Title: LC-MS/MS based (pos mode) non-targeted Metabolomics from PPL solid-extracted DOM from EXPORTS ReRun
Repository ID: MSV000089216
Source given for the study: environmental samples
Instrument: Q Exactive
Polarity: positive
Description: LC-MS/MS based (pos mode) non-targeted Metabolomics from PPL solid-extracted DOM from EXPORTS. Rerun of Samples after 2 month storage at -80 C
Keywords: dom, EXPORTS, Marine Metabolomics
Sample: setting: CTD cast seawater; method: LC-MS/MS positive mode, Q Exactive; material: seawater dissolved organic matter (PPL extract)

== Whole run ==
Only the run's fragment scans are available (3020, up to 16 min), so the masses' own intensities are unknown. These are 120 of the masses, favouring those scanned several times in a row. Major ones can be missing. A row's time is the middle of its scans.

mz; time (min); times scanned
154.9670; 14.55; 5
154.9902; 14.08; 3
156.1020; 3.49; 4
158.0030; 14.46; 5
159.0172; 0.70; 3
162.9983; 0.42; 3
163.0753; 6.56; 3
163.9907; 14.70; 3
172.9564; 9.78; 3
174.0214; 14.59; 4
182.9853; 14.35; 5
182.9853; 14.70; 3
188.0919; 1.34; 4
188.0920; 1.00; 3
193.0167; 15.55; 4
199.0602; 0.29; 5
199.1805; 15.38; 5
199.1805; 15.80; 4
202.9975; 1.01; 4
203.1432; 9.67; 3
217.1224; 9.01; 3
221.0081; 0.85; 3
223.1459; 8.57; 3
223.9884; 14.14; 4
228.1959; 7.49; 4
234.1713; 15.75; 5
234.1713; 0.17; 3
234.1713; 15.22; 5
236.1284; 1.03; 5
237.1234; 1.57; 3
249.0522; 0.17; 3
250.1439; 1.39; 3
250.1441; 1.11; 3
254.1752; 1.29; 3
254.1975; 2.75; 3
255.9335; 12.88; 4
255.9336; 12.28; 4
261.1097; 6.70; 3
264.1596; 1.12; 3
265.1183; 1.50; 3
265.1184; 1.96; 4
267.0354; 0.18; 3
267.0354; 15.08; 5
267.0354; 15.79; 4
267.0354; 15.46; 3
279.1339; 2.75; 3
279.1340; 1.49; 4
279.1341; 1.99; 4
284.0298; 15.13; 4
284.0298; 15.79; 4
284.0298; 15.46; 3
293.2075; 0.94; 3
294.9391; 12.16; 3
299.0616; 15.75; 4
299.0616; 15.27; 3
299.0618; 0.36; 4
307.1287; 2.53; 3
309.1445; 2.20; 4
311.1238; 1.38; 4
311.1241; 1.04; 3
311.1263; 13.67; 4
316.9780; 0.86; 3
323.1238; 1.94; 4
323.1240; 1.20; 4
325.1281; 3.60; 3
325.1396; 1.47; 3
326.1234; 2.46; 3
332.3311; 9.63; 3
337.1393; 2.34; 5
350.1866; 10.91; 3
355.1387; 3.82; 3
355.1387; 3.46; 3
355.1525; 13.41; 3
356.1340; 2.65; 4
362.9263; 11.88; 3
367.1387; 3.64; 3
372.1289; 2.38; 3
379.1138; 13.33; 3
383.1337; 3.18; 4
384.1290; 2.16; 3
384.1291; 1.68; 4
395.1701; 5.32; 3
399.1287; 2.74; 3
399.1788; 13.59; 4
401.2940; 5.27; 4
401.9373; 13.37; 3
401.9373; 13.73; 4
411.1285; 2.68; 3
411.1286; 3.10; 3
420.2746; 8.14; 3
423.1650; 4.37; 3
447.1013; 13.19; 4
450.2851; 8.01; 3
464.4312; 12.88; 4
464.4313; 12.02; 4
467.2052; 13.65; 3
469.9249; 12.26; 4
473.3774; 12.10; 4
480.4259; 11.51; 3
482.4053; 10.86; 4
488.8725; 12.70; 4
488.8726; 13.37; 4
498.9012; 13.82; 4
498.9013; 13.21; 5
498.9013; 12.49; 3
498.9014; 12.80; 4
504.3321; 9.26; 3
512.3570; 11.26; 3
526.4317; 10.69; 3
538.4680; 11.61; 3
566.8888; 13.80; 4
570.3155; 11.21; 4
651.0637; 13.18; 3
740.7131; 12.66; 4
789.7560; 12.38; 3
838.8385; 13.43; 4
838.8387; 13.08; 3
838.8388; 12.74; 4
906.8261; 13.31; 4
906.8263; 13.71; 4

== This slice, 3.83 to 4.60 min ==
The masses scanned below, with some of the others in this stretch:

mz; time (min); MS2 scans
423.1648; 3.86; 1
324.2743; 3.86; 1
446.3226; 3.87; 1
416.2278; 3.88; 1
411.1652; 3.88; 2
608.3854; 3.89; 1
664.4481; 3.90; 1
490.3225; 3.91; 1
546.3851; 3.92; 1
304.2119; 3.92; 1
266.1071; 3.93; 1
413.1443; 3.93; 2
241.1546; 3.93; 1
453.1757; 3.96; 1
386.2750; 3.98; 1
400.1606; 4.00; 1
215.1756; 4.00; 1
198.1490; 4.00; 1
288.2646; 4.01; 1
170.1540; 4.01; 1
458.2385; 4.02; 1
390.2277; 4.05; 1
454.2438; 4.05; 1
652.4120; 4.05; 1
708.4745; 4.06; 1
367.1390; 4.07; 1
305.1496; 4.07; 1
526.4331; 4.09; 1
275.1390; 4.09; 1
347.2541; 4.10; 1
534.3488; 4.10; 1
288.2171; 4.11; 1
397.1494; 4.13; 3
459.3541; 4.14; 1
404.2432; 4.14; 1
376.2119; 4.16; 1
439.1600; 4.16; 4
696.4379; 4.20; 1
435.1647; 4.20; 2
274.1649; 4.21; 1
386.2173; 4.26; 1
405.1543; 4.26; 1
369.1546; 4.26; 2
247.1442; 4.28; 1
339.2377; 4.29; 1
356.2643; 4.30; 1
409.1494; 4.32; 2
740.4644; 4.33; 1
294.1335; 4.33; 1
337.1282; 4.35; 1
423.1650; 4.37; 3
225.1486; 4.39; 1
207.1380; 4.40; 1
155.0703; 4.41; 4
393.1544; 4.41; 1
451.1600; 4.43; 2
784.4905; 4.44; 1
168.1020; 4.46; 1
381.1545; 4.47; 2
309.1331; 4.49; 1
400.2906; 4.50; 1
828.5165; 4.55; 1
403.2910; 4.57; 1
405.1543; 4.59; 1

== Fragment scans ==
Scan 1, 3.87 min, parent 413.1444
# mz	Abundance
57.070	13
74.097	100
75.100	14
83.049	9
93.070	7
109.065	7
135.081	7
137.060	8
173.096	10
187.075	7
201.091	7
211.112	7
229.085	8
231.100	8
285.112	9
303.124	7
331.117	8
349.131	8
Ion C19H25O10+, likely [M+H]+ of C19H24O10; structure open. Much of the strong signal is not assigned to this ion.

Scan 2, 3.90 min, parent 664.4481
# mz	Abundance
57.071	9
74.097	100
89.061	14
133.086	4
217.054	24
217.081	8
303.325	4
Ion formula probably C30H66NO14+. The call may need more than this one scan.
Peak assignments:
  133.086 C6H13O3+
  89.061 C4H9O2+
  57.071 C4H9+

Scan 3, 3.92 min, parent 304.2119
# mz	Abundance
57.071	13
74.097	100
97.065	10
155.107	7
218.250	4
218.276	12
Ion formula probably C15H30NO5+. The call may need more than this one scan.
Peak assignments:
  155.107 C9H15O2+
  97.065 C6H9O+
  57.071 C4H9+

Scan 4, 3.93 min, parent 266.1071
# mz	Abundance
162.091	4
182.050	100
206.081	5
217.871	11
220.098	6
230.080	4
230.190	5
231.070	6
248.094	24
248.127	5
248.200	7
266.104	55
No annotation.

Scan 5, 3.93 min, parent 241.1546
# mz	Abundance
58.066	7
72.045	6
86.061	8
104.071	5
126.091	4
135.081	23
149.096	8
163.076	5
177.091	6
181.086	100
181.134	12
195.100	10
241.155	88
Ion formula probably C12H21N2O3+.
Peak assignments:
  241.155 C12H21N2O3+ (precursor)
  181.134 C10H17N2O+
  181.086 C10H13O3+
  177.091 C11H13O2+
  163.076 C10H11O2+
  149.096 C10H13O+
  135.081 C9H11O+
  126.091 C7H12NO+
  104.071 C4H10NO2+
  86.061 C4H8NO+
  72.045 C3H6NO+
  58.066 C3H8N+

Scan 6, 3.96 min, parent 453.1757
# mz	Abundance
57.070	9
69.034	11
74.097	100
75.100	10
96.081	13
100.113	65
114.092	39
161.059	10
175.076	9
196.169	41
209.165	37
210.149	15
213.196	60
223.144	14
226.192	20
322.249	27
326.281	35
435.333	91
Ion formula probably C22H29O10+. The call may need more than this one scan. Much of the strong signal is not assigned to this ion.

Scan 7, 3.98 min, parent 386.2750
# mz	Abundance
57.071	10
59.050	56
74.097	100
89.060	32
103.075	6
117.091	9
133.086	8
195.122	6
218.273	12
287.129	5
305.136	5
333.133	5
Ion formula probably C17H40NO8+.
Peak assignments:
  133.086 C6H13O3+
  117.091 C6H13O2+
  103.075 C5H11O2+
  89.060 C4H9O2+
  59.050 C3H7O+
  57.071 C4H9+

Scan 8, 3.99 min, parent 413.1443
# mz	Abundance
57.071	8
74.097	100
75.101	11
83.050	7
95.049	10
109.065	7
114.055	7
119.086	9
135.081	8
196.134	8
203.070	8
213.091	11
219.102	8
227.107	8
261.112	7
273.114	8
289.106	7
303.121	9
Ion formula C19H25O10+; adduct and structure open. This scan alone may not settle the call. Much of the strong signal is not assigned to this ion.

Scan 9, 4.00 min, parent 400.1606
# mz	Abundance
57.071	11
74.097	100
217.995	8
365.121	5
Ion formula probably C18H26NO9+.
Peak assignments:
  217.995 C6H4NO8+
  74.097 C4H12N+
  57.071 C4H9+

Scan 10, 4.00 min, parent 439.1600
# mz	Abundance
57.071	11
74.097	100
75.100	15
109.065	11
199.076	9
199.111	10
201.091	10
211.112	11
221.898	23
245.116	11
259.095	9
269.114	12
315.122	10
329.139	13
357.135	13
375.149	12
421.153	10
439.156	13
Ion formula probably C21H27O10+. This scan alone may not settle the call. Much of the strong signal is not assigned to this ion.

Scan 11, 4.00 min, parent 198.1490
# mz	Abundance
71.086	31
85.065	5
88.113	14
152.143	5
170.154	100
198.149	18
[M+H-H2O]+ of C11H21NO3; a weak lead is 6-oxo-6-(pentylamino)hexanoic acid, CCCCCNC(=O)CCCCC(=O)O or something close to it.
Ranked candidates for C11H21NO3 [M+H-H2O]+:
  6-oxo-6-(pentylamino)hexanoic acid, CCCCCNC(=O)CCCCC(=O)O (0.35)
  6-(2-methylbutylamino)-6-oxohexanoic acid, CCC(C)CNC(=O)CCCCC(=O)O (0.16)
  6-(3-methylbutylamino)-6-oxohexanoic acid, CC(C)CCNC(=O)CCCCC(=O)O (0.05)
  none of these (0.44)
Peak assignments:
  198.149 C11H20NO2+ (precursor)
  170.154 C10H20NO+
  152.143 C10H18N+
  88.113 C5H14N+
  85.065 C5H9O+
  71.086 C5H11+

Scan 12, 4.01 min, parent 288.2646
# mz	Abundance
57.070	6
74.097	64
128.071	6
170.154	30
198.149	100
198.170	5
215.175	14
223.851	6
Low-mass fragments fit 74.097 C4H12N+, 57.070 C4H9+.

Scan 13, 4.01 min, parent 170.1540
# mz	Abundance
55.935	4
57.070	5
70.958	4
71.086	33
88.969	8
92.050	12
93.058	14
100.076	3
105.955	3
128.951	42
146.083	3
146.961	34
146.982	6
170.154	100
Ion formula C10H20NO+; adduct and structure open. May be an in-source fragment.

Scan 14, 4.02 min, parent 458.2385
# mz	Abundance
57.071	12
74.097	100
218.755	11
Low-mass fragments fit 74.097 C4H12N+. Ranked ion formulas (unconfirmed): C22H36NO9+, score 0.38.

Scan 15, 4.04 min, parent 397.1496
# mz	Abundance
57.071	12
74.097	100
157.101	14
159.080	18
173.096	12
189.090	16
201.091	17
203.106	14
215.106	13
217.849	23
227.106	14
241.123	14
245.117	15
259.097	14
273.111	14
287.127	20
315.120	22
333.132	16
Ion formula C19H25O9+; adduct and structure open. This scan alone may not settle the call.

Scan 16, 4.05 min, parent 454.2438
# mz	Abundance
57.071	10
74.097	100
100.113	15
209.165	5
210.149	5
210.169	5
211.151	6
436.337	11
Low-mass fragments fit 100.113 C6H14N+, 74.097 C4H12N+, 57.071 C4H9+.

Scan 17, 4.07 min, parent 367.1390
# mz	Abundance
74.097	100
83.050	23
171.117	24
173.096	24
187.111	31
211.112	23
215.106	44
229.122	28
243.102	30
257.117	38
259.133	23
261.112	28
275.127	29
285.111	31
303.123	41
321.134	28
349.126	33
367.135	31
Ion C18H23O8+, likely [M+H]+ of C18H22O8; structure open.
Peak assignments:
  321.134 C17H21O6+
  303.123 C17H19O5+
  261.112 C15H17O4+
  257.117 C16H17O3+
  243.102 C15H15O3+
  211.112 C15H15O+
  173.096 C12H13O+
  171.117 C13H15+
  83.050 C5H7O+

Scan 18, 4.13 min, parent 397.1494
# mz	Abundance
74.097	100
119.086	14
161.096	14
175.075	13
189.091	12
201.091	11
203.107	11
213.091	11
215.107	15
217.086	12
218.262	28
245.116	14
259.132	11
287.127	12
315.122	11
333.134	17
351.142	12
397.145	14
Ion C19H25O9+, likely [M+H]+ of C19H24O9; structure open.

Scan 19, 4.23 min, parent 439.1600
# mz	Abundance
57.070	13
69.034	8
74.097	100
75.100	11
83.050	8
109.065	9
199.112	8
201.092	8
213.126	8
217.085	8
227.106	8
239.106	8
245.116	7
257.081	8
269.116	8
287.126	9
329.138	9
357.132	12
Ion formula probably C21H27O10+. This scan alone may not settle the call. Much of the strong signal is not assigned to this ion.

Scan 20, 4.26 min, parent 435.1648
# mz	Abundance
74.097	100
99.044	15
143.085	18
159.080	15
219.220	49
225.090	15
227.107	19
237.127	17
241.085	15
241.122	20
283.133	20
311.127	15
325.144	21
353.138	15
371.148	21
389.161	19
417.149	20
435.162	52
Ion formula probably C22H27O9+.

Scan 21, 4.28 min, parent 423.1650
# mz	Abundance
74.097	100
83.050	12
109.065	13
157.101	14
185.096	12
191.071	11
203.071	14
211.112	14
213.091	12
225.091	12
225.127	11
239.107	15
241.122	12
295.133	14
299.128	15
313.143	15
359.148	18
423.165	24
Ion C21H27O9+, likely [M+H]+ of C21H26O9; structure open.
Peak assignments:
  423.165 C21H27O9+ (precursor)
  299.128 C18H19O4+
  295.133 C19H19O3+
  239.107 C16H15O2+
  225.091 C15H13O2+
  213.091 C14H13O2+
  211.112 C15H15O+
  203.071 C12H11O3+
  191.071 C11H11O3+
  157.101 C12H13+
  109.065 C7H9O+
  83.050 C5H7O+

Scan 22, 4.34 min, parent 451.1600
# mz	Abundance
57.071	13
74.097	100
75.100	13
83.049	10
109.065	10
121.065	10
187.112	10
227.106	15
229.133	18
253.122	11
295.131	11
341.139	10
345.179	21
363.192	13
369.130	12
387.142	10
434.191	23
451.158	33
Low-mass fragments fit 109.065 C7H9O+, 83.049 C5H7O+, 74.097 C4H12N+.

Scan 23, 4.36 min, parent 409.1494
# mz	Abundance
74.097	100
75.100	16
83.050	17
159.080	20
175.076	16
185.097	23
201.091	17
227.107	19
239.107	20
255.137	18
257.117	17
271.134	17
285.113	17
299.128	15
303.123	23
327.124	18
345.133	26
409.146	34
Ion C20H25O9+, likely [M+H]+ of C20H24O9; structure open.
Ranked candidates for C20H24O9 [M+H]+:
  Eurycomanone, C=C1C(O)C2(O)OCC34C(CC5C(C)=CC(=O)C(O)C5(C)C23)OC(=O)C(O)C14O (0.20)
  CC1=CC(=O)C(O)C2(C)C1CC1OC(=O)C(O)C3(O)C(C)C4(O)C(=O)OCC13C42 (0.11)
  CC1C(=O)OC2C(O)C34C5CC(C(C)(C)C)C36CC(=O)OC6OC4(C(=O)O5)C12O (0.07)
  CC1C(=O)OC2CC34C5OC(=O)C3(OC3OC(=O)C(O)C34C(C(C)(C)C)C5O)C21 (0.04)
  none of these (0.58)
Peak assignments:
  409.146 C20H25O9+ (precursor)
  327.124 C19H19O5+
  303.123 C17H19O5+
  299.128 C18H19O4+
  285.113 C17H17O4+
  271.134 C17H19O3+
  257.117 C16H17O3+
  239.107 C16H15O2+
  227.107 C15H15O2+
  201.091 C13H13O2+
  185.097 C13H13O+
  175.076 C11H11O2+
  159.080 C11H11O+
  83.050 C5H7O+

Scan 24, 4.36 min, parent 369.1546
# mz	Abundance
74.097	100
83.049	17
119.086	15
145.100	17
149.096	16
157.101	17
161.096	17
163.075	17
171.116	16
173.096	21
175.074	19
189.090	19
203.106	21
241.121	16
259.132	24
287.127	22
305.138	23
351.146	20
Ion formula C18H25O8+; adduct and structure open. This scan alone may not settle the call.

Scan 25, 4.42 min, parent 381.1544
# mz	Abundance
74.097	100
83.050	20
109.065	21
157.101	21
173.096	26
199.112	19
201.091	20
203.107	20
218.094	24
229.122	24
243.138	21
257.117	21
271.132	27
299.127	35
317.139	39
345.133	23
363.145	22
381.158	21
Ion C19H25O8+, likely [M+H]+ of C19H24O8; structure open.
Peak assignments:
  381.158 C19H25O8+ (precursor)
  363.145 C19H23O7+
  317.139 C18H21O5+
  229.122 C15H17O2+
  218.094 C13H14O3+•
  203.107 C13H15O2+
  201.091 C13H13O2+
  199.112 C14H15O+
  173.096 C12H13O+
  157.101 C12H13+
  109.065 C7H9O+
  83.050 C5H7O+

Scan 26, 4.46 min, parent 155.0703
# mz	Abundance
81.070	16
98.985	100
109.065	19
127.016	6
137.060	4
Ion formula C8H11O3+; adduct and structure open. Much of the strong signal is not assigned to this ion.

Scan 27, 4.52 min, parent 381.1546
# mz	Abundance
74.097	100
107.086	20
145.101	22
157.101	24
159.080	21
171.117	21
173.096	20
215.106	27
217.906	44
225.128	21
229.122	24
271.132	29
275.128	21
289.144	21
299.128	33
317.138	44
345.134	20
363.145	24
Ion C19H25O8+, likely [M+H]+ of C19H24O8; structure open.
Peak assignments:
  363.145 C19H23O7+
  345.134 C19H21O6+
  289.144 C17H21O4+
  275.128 C16H19O4+
  225.128 C16H17O+
  173.096 C12H13O+
  171.117 C13H15+
  157.101 C12H13+
  145.101 C11H13+
  107.086 C8H11+

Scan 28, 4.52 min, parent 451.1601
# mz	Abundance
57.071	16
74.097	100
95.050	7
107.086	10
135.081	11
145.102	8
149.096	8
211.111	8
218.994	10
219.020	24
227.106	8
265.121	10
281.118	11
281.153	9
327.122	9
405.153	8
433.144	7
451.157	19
Low-mass fragments fit 145.102 C11H13+, 135.081 C9H11O+, 107.086 C8H11+, 95.050 C6H7O+, 74.097 C4H12N+.

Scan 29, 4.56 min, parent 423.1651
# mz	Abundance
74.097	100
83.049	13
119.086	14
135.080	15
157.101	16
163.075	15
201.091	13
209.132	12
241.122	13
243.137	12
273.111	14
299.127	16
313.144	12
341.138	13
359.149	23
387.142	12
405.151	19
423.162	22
Ion formula probably C21H27O9+. This scan alone may not settle the call.

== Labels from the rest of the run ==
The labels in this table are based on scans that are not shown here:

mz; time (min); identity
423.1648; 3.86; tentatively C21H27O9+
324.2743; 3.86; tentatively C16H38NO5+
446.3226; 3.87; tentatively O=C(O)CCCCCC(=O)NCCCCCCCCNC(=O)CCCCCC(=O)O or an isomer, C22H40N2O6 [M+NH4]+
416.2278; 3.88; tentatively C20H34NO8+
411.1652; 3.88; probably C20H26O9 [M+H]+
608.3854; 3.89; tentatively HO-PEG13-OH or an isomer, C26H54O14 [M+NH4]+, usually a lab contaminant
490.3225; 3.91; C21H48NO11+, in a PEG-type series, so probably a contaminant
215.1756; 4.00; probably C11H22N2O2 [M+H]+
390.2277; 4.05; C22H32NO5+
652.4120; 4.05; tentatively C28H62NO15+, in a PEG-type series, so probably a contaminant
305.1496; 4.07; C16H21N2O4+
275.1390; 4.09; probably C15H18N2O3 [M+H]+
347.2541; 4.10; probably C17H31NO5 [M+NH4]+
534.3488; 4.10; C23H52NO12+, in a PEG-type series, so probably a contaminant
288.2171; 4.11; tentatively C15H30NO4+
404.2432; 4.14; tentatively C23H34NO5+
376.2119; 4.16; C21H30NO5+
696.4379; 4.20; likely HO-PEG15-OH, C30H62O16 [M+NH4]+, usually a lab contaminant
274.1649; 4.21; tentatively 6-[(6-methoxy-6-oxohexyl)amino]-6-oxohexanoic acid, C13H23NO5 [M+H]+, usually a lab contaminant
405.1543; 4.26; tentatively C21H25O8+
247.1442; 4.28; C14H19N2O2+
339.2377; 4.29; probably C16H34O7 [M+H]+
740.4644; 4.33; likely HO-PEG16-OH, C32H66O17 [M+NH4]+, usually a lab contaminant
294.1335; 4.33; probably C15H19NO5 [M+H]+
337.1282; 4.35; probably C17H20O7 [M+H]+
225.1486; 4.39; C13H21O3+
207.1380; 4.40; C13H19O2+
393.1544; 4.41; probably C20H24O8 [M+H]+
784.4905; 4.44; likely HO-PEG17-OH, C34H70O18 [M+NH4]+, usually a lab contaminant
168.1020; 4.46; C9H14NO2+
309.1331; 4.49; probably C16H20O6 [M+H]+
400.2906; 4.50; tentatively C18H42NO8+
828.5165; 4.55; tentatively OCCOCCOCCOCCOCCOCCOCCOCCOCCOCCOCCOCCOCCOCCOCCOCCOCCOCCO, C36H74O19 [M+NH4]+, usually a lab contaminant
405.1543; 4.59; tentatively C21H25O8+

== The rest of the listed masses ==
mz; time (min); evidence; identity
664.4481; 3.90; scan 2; tentatively C30H66NO14+
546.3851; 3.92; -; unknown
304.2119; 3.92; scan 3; tentatively C15H30NO5+
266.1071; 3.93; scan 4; unknown
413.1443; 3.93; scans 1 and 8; probably C19H24O10 [M+H]+ (the spectrum may be mixed)
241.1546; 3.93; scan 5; tentatively C12H21N2O3+
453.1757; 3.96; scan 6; tentatively C22H29O10+ (the spectrum may be mixed)
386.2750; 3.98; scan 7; tentatively C17H40NO8+
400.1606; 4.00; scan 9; tentatively C18H26NO9+
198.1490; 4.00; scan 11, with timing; tentatively 6-oxo-6-(pentylamino)hexanoic acid or an isomer, C11H21NO3 [M+H-H2O]+, though it may just be [M+H-NH3]+ of the molecule that gives 215.1756 (C11H22N2O2)
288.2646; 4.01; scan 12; unknown
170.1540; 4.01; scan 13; probably C10H20NO+
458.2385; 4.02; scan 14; unknown
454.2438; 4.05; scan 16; unknown
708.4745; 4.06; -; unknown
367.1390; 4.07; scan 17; probably C18H22O8 [M+H]+
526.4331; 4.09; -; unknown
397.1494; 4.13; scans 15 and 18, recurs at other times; probably C19H24O9 [M+H]+ (perhaps background, or a peak's tail)
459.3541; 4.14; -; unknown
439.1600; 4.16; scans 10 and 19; tentatively C21H27O10+ (the spectrum may be mixed)
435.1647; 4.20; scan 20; tentatively C22H27O9+
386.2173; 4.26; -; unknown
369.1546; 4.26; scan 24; probably C18H25O8+
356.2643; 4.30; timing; probably [M+NH4]+ of the molecule that gives 339.2377 (C16H34O7)
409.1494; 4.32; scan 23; probably C20H24O9 [M+H]+
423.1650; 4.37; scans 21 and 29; probably C21H26O9 [M+H]+
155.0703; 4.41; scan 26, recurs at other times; probably C8H11O3+ (the spectrum may be mixed) (perhaps background, or a peak's tail)
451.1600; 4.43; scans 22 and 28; unknown
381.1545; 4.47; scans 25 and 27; probably C19H24O8 [M+H]+
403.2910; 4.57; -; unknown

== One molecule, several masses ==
- At 4.29 min, 2 masses probably come from one molecule, C16H34O7: 339.2377 [M+H]+ and 356.2643 [M+NH4]+.